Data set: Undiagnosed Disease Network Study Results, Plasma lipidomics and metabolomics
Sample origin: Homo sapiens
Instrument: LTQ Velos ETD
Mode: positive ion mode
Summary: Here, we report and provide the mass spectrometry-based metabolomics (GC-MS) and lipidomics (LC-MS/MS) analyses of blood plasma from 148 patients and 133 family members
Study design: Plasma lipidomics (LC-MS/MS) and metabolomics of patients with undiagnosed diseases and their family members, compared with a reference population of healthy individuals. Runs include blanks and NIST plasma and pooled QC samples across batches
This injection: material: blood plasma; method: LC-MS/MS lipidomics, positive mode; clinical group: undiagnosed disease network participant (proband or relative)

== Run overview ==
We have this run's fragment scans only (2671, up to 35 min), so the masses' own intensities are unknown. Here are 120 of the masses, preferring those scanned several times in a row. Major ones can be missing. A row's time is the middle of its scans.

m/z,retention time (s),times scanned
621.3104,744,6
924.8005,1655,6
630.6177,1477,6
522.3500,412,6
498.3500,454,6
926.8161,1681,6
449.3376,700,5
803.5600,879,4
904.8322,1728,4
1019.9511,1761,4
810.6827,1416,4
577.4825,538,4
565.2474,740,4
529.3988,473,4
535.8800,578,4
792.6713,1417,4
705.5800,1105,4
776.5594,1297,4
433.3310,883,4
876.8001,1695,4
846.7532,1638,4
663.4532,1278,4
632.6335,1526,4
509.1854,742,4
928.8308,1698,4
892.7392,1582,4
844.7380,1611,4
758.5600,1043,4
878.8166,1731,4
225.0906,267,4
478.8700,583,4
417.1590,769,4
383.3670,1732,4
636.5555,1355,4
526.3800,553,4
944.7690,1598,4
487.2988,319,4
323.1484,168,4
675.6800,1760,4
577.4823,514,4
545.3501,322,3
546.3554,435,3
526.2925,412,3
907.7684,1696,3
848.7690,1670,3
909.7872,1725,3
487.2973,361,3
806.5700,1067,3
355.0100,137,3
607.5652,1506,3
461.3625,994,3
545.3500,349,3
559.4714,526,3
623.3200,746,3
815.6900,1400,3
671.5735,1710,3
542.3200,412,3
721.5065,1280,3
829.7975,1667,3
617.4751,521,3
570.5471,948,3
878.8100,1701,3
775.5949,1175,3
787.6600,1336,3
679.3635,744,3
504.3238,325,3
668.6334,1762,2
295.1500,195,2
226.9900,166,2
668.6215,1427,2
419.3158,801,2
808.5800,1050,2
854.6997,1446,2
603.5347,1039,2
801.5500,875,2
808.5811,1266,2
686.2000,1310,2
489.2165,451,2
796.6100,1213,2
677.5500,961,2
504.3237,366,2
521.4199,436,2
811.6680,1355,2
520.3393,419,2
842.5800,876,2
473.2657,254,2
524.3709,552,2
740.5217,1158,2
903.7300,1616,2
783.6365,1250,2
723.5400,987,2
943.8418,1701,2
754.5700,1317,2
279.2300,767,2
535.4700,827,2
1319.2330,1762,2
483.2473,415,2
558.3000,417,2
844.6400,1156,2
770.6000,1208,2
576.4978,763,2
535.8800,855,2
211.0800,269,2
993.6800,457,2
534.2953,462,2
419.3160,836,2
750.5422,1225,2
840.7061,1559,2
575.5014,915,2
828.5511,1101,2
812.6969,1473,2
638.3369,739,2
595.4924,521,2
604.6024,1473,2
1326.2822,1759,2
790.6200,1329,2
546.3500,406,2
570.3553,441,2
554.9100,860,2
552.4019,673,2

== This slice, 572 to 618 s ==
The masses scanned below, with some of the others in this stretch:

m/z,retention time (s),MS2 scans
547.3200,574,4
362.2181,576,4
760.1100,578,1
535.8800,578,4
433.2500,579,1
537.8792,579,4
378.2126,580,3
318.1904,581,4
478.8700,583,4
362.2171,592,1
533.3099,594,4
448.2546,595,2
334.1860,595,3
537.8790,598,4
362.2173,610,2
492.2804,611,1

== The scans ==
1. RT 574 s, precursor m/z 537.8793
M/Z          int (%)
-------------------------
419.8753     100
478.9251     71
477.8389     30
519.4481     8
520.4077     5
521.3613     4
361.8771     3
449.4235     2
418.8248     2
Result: Likely inorganic or metal-containing ion. This scan alone may not settle the call.

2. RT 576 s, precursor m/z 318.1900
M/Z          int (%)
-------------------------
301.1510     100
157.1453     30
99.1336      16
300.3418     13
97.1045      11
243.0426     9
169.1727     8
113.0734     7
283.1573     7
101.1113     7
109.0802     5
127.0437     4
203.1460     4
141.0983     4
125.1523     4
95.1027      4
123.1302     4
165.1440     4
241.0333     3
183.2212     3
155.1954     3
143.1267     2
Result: Composition C15H28NO6+; not identified further. This scan alone may not settle the call.

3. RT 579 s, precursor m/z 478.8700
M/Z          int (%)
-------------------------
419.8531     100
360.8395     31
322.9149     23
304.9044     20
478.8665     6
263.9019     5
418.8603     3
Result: Likely inorganic or metal-containing ion.

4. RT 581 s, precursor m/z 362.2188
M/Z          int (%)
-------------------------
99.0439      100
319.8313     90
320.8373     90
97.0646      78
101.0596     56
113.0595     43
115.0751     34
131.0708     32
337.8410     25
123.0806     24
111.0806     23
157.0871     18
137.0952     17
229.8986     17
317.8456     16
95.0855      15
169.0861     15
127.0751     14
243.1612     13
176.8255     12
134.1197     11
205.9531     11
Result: Fragments with one fitting formula: 169.0861 C9H13O3+, 131.0708 C6H11O3+, 127.0751 C7H11O2+, 123.0806 C8H11O+, 115.0751 C6H11O2+, 113.0595 C6H9O2+, 111.0806 C7H11O+, 101.0596 C5H9O2+, 99.0439 C5H7O2+, 97.0646 C6H9O+, 95.0855 C7H11+. No confident formula. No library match.

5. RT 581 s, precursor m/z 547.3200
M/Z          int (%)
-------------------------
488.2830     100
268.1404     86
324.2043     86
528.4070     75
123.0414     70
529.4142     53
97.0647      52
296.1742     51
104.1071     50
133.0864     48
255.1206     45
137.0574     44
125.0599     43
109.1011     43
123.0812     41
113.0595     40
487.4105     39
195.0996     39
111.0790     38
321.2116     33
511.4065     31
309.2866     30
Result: Fragments with one fitting formula: 133.0864 C6H13O3+, 125.0599 C7H9O2+, 113.0595 C6H9O2+, 109.1011 C8H13+, 104.1071 C5H14NO+, 97.0647 C6H9O+. No confident formula. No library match.

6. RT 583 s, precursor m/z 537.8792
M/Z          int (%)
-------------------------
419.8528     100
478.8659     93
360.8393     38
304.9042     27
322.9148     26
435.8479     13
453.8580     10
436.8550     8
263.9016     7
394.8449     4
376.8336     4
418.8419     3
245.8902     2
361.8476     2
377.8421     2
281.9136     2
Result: Likely inorganic or metal-containing ion.

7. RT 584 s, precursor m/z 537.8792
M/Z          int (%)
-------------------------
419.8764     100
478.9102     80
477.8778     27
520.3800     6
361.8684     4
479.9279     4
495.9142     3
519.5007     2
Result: Likely inorganic or metal-containing ion. This scan alone may not settle the call.

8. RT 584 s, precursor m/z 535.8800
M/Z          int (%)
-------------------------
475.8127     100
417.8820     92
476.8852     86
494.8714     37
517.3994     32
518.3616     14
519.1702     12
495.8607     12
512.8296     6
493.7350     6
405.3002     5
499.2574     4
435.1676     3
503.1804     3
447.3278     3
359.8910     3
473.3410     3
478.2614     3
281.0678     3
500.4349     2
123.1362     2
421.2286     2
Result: Likely inorganic or metal-containing ion. This scan alone may not settle the call.

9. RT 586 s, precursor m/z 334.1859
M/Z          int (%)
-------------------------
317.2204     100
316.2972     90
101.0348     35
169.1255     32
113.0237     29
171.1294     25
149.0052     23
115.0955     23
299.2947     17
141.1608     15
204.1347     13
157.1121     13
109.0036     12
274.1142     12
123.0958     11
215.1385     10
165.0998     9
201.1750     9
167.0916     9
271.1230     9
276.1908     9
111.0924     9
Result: Fragments with one fitting formula: 167.0916 C6H15O5+, 113.0237 C5H5O3+, 101.0348 C3H5N2O2+. No confident formula. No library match.

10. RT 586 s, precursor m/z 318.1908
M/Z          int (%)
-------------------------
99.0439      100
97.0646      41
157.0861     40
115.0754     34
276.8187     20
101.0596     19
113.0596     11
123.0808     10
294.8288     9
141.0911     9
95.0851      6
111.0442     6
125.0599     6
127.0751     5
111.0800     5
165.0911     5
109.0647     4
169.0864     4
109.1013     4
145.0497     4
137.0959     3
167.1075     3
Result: Likely formula C15H24O6 ([M+NH4]+, ion C15H28NO6+).
Annotated peaks:
169.0864 C9H13O3+
165.0911 C10H13O2+
157.0861 C8H13O3+
141.0911 C8H13O2+
127.0751 C7H11O2+
125.0599 C7H9O2+
123.0808 C8H11O+
115.0754 C6H11O2+
113.0596 C6H9O2+
111.0800 C7H11O+
111.0442 C6H7O2+
109.0647 C7H9O+
101.0596 C5H9O2+
99.0439 C5H7O2+
97.0646 C6H9O+
95.0851 C7H11+
Structure candidates for C15H24O6 [M+NH4]+, most likely first:
CC=COC1C(C2COC(C)(C)O2)OC2OC(C)(C)OC21 (0.11)
something else (0.89)

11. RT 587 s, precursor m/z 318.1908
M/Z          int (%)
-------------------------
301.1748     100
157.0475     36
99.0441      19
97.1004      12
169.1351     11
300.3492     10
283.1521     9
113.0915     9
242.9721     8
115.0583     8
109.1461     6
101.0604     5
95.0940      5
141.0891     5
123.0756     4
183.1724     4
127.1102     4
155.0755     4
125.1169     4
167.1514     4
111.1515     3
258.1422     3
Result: Composition C15H28NO6+; not identified further. This scan alone may not settle the call. Some main peaks are unassigned, so the spectrum may be mixed.

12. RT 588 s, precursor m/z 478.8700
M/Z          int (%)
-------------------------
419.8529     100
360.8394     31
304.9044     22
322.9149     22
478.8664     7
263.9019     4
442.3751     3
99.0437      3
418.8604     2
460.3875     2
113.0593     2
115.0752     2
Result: Likely inorganic or metal-containing ion.

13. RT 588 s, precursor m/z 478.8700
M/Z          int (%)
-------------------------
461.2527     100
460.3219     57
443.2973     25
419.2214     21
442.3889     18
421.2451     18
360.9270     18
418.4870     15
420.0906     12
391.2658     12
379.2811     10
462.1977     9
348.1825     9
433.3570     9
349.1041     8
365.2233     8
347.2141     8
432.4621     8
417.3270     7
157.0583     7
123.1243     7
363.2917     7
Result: Likely inorganic or metal-containing ion. This scan alone may not settle the call.

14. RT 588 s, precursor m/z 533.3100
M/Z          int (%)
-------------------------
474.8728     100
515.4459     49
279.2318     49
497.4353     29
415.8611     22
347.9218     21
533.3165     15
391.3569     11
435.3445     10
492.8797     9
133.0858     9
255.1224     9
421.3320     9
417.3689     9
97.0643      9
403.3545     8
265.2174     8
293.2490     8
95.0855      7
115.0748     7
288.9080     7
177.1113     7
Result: Best ion formula, uncertain: C30H45O8+. This scan alone may not settle the call.

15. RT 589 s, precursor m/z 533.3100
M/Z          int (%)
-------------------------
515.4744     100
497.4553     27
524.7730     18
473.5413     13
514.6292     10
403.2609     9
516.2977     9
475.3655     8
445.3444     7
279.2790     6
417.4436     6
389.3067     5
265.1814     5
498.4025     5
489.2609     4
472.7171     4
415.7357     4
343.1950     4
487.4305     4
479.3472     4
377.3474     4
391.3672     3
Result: Best ion formula, uncertain: C30H45O8+. This scan alone may not settle the call.

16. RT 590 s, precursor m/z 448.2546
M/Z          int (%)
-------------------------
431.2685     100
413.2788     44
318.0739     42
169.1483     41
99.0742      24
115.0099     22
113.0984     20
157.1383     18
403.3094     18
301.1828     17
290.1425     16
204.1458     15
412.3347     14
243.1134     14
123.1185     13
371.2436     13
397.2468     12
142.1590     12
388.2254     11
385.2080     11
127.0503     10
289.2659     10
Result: Fragments with one fitting formula: 142.1590 C9H20N+, 127.0503 C5H7N2O2+. No confident formula. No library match.

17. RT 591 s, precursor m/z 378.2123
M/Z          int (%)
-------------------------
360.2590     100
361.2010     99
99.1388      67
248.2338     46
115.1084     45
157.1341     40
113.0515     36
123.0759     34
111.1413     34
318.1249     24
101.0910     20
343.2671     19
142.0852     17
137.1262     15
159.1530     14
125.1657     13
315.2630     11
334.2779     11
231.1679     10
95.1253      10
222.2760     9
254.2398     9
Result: Best ion formula, uncertain: C17H32NO8+. This scan alone may not settle the call.

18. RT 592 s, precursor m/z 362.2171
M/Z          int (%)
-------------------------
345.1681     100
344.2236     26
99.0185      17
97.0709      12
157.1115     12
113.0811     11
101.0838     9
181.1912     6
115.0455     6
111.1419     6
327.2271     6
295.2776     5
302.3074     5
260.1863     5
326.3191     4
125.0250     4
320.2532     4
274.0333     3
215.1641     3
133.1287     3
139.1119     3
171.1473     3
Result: Composition C17H32NO7+; not identified further. This scan alone may not settle the call.

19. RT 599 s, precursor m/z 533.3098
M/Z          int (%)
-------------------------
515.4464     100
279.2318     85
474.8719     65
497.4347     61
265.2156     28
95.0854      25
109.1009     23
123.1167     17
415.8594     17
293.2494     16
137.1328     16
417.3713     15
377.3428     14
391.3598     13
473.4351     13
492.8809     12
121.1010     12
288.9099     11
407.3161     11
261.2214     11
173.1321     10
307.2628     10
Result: Fragments with one fitting formula: 173.1321 C13H17+, 137.1328 C10H17+, 123.1167 C9H15+, 121.1010 C9H13+, 109.1009 C8H13+, 95.0854 C7H11+. No confident formula. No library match.

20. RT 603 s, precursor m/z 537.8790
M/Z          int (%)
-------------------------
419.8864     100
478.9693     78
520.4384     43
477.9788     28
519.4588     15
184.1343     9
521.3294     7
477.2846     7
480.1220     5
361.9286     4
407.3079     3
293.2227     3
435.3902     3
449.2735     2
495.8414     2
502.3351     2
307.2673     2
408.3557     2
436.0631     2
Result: Likely inorganic or metal-containing ion. This scan alone may not settle the call.

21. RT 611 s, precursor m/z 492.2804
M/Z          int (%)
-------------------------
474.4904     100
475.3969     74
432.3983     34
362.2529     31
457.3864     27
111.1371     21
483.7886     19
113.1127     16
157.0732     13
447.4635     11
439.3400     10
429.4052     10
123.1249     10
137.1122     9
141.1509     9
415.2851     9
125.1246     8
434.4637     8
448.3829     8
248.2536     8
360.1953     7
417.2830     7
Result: Composition C23H42NO10+; not identified further. This scan alone may not settle the call.

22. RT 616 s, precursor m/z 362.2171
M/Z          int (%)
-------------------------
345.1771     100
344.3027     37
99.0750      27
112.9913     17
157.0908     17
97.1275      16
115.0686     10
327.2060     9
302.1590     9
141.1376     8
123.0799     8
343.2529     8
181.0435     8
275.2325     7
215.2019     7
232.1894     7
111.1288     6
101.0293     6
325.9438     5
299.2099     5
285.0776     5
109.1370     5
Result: Composition C17H32NO7+; not identified further. This scan alone may not settle the call.

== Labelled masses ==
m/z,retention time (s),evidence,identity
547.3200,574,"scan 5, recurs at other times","unassigned (perhaps background, or a peak's tail)"
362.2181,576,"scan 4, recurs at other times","unassigned (perhaps background, or a peak's tail)"
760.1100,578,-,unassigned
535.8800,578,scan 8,probably an inorganic or metal-containing ion
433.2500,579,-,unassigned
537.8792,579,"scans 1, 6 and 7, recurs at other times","probably an inorganic or metal-containing ion (perhaps background, or a peak's tail)"
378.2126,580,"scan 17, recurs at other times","tentatively C17H32NO8+ (perhaps background, or a peak's tail)"
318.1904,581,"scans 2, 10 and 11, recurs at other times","probably C15H24O6 [M+NH4]+ (perhaps background, or a peak's tail)"
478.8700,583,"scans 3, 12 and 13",probably an inorganic or metal-containing ion
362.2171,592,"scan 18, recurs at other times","probably C17H32NO7+ (perhaps background, or a peak's tail)"
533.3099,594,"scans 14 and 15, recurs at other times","tentatively C30H45O8+ (perhaps background, or a peak's tail)"
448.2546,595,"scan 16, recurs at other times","unassigned (perhaps background, or a peak's tail)"
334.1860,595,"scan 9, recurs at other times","unassigned (perhaps background, or a peak's tail)"
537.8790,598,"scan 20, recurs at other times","probably an inorganic or metal-containing ion (perhaps background, or a peak's tail)"
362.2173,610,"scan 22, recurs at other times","probably C17H32NO7+ (perhaps background, or a peak's tail)"
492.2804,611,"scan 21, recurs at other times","probably C23H42NO10+ (perhaps background, or a peak's tail)"